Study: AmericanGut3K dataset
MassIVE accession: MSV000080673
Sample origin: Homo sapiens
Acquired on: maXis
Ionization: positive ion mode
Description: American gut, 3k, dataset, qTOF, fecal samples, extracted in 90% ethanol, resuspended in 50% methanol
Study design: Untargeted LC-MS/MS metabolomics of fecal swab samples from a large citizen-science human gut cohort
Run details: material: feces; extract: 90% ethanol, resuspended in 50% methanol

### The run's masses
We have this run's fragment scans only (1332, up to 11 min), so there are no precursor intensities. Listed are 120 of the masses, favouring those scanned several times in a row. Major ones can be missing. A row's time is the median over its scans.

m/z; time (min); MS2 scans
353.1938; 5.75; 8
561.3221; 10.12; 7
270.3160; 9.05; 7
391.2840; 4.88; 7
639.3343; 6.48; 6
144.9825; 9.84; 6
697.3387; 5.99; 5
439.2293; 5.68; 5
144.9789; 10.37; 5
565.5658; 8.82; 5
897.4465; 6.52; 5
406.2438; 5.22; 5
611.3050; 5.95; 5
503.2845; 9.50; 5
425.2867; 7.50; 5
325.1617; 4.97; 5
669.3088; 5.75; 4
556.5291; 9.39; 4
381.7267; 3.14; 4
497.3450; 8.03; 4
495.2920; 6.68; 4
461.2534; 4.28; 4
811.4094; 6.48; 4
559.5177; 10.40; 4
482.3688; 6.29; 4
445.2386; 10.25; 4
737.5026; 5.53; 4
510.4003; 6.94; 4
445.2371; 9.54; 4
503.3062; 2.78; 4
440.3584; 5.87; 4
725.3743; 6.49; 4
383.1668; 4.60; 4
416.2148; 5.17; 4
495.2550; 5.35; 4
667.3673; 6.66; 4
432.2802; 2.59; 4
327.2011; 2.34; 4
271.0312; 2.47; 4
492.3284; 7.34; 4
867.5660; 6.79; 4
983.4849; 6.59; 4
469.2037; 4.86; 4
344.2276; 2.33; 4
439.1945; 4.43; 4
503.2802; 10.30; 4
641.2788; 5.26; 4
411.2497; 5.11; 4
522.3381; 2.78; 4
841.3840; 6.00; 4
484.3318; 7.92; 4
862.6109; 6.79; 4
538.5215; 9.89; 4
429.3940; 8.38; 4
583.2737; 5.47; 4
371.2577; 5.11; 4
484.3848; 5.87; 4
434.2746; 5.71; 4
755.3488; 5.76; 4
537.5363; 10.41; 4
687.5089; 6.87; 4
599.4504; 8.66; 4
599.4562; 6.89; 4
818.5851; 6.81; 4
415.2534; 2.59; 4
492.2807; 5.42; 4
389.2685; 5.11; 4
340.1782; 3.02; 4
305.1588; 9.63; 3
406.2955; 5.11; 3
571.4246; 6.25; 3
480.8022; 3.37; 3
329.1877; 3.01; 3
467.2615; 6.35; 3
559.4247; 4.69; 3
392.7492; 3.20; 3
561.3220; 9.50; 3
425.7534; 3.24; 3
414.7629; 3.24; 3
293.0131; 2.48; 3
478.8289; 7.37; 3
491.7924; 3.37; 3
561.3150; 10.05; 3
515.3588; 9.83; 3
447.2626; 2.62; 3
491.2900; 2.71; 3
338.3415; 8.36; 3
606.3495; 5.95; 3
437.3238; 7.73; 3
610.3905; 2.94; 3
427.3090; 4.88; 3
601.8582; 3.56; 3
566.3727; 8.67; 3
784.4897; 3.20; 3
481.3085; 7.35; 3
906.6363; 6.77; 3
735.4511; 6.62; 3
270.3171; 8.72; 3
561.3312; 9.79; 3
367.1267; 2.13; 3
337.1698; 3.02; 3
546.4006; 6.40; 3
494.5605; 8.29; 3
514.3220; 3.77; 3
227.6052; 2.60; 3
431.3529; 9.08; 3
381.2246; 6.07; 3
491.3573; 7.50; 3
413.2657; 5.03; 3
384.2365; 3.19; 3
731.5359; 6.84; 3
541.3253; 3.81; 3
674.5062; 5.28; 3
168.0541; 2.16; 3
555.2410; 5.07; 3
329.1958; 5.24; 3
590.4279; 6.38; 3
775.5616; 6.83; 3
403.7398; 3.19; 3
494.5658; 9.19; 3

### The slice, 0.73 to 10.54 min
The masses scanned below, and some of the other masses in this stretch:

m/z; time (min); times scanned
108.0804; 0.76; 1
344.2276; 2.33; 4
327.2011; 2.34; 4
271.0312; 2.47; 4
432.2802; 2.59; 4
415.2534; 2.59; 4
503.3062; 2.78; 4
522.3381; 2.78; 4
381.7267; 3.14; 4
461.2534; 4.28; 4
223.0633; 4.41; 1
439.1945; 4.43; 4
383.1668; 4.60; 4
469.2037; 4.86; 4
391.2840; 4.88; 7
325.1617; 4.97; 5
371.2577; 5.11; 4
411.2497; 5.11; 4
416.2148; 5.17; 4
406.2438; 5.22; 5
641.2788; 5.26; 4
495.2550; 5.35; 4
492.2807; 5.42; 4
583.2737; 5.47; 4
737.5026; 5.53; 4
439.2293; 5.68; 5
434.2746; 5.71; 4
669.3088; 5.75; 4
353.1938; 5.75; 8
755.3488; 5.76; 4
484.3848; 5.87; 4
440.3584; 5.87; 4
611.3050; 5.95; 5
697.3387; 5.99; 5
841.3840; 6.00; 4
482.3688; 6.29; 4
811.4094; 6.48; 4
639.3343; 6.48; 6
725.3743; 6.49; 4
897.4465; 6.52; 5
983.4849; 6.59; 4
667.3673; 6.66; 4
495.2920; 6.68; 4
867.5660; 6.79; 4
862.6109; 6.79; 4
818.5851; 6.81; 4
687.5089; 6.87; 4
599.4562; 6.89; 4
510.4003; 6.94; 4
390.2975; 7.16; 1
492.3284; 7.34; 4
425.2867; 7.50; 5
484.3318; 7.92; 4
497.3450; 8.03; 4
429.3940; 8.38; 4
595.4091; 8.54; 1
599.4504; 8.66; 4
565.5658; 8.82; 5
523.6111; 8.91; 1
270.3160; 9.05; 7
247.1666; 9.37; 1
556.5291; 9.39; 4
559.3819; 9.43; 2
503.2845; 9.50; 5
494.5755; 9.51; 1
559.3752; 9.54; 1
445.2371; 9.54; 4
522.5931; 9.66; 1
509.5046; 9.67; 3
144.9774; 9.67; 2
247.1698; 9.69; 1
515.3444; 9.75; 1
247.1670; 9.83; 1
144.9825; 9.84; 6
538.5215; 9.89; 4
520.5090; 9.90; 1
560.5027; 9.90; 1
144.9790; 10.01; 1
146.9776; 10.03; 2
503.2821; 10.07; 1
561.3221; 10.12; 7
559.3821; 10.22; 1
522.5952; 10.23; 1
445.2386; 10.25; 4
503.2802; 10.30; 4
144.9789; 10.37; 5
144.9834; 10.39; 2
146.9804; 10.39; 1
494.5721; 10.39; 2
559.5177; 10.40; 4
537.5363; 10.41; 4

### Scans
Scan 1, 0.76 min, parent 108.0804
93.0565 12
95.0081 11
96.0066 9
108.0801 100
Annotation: C7H10N+; most likely C7H9N as [M+H]+. No structure assigned.

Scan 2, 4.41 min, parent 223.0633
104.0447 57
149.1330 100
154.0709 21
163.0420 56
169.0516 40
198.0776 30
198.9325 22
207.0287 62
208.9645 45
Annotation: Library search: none. No formula scored well. Losses from the precursor: C2H4O2 to 163.0420.

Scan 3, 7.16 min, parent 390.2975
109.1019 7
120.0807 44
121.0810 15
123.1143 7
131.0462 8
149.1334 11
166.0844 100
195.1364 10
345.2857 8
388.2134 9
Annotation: Ion formula probably C24H40NO3+. This scan alone may not settle the call. Much of the strong signal is not assigned to this ion.

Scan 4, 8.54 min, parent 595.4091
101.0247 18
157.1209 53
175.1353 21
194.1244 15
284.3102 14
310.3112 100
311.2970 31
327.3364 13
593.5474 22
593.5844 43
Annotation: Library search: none. No formula scored well.

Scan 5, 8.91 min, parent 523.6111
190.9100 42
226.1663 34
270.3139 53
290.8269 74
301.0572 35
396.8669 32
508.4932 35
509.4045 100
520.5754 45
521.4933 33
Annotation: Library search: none. No formula scored well.

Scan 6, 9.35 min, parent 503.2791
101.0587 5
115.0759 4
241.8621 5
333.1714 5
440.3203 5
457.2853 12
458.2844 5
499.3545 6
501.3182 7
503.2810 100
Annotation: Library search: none. No formula scored well. Fragments with one fitting formula: 115.0759 C6H11O2+.

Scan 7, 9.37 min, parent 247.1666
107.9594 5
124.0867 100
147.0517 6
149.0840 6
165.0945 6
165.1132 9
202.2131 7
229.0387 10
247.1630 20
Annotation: Ion formula probably C12H19N6+. This scan alone may not settle the call. (p = 0.90).
Peak formulas, by exact mass: 124.0867: C6H10N3+; 165.1132: C8H13N4+ (C4H6N2 lost)

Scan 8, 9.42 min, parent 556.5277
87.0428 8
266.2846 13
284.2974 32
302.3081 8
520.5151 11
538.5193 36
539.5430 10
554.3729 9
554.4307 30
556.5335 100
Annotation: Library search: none. No formula scored well. Fragments with one fitting formula: 87.0428 C4H7O2+.

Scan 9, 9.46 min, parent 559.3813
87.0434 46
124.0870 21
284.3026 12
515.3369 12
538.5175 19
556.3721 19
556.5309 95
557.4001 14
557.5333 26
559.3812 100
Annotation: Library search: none. No formula scored well. Fragments with one fitting formula: 87.0434 C4H7O2+.

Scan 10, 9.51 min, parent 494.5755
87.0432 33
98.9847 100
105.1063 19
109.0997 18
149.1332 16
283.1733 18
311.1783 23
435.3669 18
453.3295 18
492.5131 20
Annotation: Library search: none. No formula scored well. Fragments with one fitting formula: 149.1332 C11H17+, 87.0432 C4H7O2+.

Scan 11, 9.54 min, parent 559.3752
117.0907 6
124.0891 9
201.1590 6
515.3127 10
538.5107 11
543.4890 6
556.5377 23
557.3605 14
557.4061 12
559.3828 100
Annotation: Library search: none. No formula scored well.

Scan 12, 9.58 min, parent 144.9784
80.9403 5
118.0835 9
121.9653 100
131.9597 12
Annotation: Reads as inorganic or metal-containing ion. This scan alone may not settle the call. (p = 0.54)

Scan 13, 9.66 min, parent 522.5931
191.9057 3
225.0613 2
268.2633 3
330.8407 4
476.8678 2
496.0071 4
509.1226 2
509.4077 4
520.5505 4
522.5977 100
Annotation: Ion formula probably C36H76N+. This scan alone may not settle the call.

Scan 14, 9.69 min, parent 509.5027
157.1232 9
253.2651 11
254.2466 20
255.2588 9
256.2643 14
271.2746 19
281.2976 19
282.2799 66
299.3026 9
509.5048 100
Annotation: [M+H]+ of C32H64N2O2; a weak lead is N-[2-(tetradecanoylamino)ethyl]hexadecanamide, CCCCCCCCCCCCCCCC(=O)NCCNC(=O)CCCCCCCCCCCCC or something close to it. This scan alone may not settle the call. (p = 0.59).
Peak formulas, by exact mass: 254.2466: C16H32NO+; 256.2643: C16H34NO+; 271.2746: C16H35N2O+; 282.2799: C18H36NO+; 509.5048: C32H65N2O2+ (precursor)

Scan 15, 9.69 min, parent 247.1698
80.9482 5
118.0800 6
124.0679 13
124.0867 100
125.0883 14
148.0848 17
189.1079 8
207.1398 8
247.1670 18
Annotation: Ion formula probably C16H23O2+. This scan alone may not settle the call. Much of the strong signal is not assigned to this ion.

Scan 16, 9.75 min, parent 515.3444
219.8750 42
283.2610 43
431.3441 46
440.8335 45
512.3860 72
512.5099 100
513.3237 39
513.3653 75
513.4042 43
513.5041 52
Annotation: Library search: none. No formula scored well.

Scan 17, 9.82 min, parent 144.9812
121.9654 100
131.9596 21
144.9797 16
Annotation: Ion formula probably C2H7ClO3P+. Much of the strong signal is not assigned to this ion.

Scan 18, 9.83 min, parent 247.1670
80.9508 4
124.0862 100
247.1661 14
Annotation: Ion formula probably C12H19N6+. (p = 0.74).
Peak formulas, by exact mass: 124.0862: C6H10N3+; 247.1661: C12H19N6+ (precursor)

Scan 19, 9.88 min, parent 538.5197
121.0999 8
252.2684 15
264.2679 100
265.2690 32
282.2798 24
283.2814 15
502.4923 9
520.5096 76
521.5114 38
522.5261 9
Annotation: Cer 18:1;O2/16:0, C34H67NO3, [M+H]+; ceramide by its class-specific fragments.
Peak formulas, by exact mass: 252.2684: C17H34N+; 264.2679: C18H34N+; 282.2798: C18H36NO+; 520.5096: C34H66NO2+ (H2O lost)

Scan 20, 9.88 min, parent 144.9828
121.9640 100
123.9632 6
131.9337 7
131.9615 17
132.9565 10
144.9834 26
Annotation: Reads as inorganic or metal-containing ion. (p = 0.80)

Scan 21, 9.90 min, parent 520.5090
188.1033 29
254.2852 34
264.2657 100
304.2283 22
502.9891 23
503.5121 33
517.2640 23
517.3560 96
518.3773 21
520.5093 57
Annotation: Ion formula probably C34H66NO2+. Much of the strong signal is not assigned to this ion.

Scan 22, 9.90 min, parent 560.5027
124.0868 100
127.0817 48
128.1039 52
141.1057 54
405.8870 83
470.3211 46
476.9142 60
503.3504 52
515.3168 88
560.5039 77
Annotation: Elutes with scan 19, and the two masses fit one molecule, C34H67NO3, as [M+H]+ there and [M+Na]+ here. Going by this scan only: The ion is C36H66NO3+. This scan alone may not settle the call.

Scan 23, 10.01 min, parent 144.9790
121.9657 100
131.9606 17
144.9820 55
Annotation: Reads as inorganic or metal-containing ion. (p = 0.80)

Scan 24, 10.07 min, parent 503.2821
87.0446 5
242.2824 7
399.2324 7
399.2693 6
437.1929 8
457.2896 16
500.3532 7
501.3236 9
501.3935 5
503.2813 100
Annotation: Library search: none. No formula scored well. Fragments with one fitting formula: 87.0446 C4H7O2+.

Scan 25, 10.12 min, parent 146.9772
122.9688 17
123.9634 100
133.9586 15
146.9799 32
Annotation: Reads as inorganic or metal-containing ion. (p = 0.80)

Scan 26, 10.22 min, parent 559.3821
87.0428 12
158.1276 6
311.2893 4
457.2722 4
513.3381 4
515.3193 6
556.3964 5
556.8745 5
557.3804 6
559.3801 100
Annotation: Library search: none. No formula scored well. Losses from the precursor: C2H6O to 513.3381. Fragments with one fitting formula: 158.1276 C7H16N3O+.

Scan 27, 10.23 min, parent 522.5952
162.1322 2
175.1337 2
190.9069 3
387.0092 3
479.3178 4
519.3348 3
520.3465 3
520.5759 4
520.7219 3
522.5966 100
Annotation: Ion formula probably C36H76N+. This scan alone may not settle the call.

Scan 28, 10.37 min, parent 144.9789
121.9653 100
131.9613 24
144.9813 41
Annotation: Reads as inorganic or metal-containing ion. (p = 0.80)

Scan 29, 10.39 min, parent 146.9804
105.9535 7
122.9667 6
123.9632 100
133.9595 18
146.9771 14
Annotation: Reads as inorganic or metal-containing ion. (p = 0.80)

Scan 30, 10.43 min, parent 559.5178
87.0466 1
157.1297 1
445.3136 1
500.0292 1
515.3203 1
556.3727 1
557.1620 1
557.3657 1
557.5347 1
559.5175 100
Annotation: Ion formula probably C34H68N2NaO2+. Another ion of the same compound would help confirm this.

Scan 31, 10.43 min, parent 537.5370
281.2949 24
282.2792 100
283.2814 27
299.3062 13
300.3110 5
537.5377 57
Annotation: [M+H]+ of C34H68N2O2; a weak lead is N-[2-(hexadecanoylamino)ethyl]hexadecanamide, CCCCCCCCCCCCCCCC(=O)NCCNC(=O)CCCCCCCCCCCCCCC or something close to it. (p = 0.68).
Peak formulas, by exact mass: 281.2949: C18H37N2+; 282.2792: C18H36NO+; 299.3062: C18H39N2O+; 537.5377: C34H69N2O2+ (precursor)

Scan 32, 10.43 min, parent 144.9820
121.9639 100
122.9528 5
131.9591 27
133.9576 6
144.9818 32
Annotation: Ion formula probably C5H2N2NaS+. This scan alone may not settle the call. Much of the strong signal is not assigned to this ion.

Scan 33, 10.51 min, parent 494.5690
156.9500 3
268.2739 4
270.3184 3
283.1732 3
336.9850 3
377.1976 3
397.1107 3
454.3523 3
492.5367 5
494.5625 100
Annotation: Ion formula probably C34H72N+. This scan alone may not settle the call.

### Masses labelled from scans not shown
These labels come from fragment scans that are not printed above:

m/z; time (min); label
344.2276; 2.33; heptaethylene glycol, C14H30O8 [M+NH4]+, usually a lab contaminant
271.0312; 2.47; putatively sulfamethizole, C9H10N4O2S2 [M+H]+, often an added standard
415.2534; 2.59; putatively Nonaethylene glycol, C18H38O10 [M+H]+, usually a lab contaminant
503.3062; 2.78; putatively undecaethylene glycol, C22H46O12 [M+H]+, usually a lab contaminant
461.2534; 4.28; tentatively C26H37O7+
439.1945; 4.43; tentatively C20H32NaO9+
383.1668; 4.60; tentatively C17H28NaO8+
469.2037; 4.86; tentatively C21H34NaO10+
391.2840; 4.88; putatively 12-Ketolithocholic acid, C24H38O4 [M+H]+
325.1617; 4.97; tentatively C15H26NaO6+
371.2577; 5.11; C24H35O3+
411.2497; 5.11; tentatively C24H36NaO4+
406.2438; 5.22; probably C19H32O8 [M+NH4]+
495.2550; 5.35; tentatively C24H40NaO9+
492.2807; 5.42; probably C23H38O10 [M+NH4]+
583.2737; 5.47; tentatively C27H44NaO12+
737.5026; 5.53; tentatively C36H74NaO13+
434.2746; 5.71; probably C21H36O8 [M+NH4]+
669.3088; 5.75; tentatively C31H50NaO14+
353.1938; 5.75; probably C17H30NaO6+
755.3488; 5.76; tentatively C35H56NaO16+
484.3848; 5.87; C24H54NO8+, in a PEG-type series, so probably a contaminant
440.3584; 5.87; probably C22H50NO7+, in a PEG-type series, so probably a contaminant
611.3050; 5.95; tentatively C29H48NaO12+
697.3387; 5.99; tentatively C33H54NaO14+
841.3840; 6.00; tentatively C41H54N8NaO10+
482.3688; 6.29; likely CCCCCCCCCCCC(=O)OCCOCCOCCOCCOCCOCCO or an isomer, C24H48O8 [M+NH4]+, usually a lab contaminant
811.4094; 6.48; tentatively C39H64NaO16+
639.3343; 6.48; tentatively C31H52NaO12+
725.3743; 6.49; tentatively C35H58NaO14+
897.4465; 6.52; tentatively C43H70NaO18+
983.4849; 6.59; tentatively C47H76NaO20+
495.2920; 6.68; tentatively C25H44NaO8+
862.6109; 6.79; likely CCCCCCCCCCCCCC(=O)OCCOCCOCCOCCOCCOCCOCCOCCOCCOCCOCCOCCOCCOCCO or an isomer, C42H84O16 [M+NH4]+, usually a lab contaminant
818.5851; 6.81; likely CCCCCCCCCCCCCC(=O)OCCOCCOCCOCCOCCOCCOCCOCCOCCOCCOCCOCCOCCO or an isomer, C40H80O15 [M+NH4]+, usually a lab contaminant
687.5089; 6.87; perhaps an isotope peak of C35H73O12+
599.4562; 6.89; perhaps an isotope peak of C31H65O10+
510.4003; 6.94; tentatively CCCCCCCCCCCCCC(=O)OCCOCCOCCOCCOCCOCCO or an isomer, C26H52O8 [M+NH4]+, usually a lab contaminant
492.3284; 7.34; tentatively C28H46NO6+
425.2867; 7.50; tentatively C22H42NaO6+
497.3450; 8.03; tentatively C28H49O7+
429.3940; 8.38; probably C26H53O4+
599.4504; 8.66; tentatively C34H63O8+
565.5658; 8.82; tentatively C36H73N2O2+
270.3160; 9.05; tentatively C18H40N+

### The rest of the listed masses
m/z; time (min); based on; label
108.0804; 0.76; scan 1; probably C7H9N [M+H]+
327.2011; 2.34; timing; probably [M+H]+ of the molecule that gives 344.2276 (heptaethylene glycol), usually a lab contaminant
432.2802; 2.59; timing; probably [M+NH4]+ of the molecule that gives 415.2534 (putatively Nonaethylene glycol), usually a lab contaminant
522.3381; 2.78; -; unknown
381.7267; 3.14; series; probably an ethoxylated polymer, in a series 44.026 Da apart in neutral mass
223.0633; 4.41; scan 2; unknown
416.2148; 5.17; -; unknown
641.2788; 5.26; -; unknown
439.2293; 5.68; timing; probably [M+Na]+ of the molecule that gives 434.2746 (C21H36O8)
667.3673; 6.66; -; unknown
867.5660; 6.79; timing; probably [M+Na]+ of the molecule that gives 862.6109 (C42H84O16), usually a lab contaminant
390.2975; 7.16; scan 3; tentatively C24H40NO3+ (the spectrum may be mixed)
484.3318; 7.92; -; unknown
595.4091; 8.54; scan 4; unknown
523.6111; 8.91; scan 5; unknown
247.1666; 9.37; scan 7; tentatively C12H19N6+
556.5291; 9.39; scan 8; unknown
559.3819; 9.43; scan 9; unknown
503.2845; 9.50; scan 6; unknown
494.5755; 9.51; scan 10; unknown
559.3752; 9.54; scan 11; unknown
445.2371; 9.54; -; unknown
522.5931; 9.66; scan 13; tentatively C36H76N+
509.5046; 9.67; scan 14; tentatively N-[2-(tetradecanoylamino)ethyl]hexadecanamide or an isomer, C32H64N2O2 [M+H]+, usually a lab contaminant
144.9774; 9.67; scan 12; probably an inorganic or metal-containing ion
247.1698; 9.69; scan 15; tentatively C16H23O2+ (the spectrum may be mixed)
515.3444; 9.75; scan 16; unknown
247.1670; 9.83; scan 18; tentatively C12H19N6+
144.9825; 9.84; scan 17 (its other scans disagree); tentatively C2H7ClO3P+ (the spectrum may be mixed)
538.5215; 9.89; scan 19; Cer 18:1;O2/16:0, C34H67NO3 [M+H]+
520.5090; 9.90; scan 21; tentatively C34H66NO2+ (the spectrum may be mixed)
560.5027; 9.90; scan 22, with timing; probably C36H66NO3+, though it may just be [M+Na]+ of the molecule that gives 538.5215 (Cer 18:1;O2/16:0)
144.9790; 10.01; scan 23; probably an inorganic or metal-containing ion
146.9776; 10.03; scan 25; probably an inorganic or metal-containing ion
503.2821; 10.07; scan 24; unknown
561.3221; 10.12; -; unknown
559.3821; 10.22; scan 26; unknown
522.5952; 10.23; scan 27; tentatively C36H76N+
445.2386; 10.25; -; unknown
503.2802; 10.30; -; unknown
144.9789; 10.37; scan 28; probably an inorganic or metal-containing ion
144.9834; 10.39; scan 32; tentatively C5H2N2NaS+ (the spectrum may be mixed)
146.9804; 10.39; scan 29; probably an inorganic or metal-containing ion
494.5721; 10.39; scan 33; tentatively C34H72N+
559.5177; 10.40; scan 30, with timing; probably [M+Na]+ of the molecule that gives 537.5363 (tentatively N-[2-(hexadecanoylamino)ethyl]hexadecanamide or an isomer), usually a lab contaminant
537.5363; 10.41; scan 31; tentatively N-[2-(hexadecanoylamino)ethyl]hexadecanamide or an isomer, C34H68N2O2 [M+H]+, usually a lab contaminant

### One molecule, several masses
- At 2.33 min, 2 masses probably come from one molecule, heptaethylene glycol (C14H30O8), usually a lab contaminant: 344.2276 [M+NH4]+ and 327.2011 [M+H]+.
- At 2.59 min, 2 masses probably come from one molecule, putatively Nonaethylene glycol (C18H38O10), usually a lab contaminant: 415.2534 [M+H]+ and 432.2802 [M+NH4]+.
- At 5.71 min, 2 masses probably come from one molecule, C21H36O8: 434.2746 [M+NH4]+ and 439.2293 [M+Na]+.
- At 6.79 min, 2 masses probably come from one molecule, likely CCCCCCCCCCCCCC(=O)OCCOCCOCCOCCOCCOCCOCCOCCOCCOCCOCCOCCOCCOCCO or an isomer (C42H84O16), usually a lab contaminant: 862.6109 [M+NH4]+ and 867.5660 [M+Na]+.
- At 10.41 min, 2 masses probably come from one molecule, tentatively N-[2-(hexadecanoylamino)ethyl]hexadecanamide or an isomer (C34H68N2O2), usually a lab contaminant: 537.5363 [M+H]+ and 559.5177 [M+Na]+.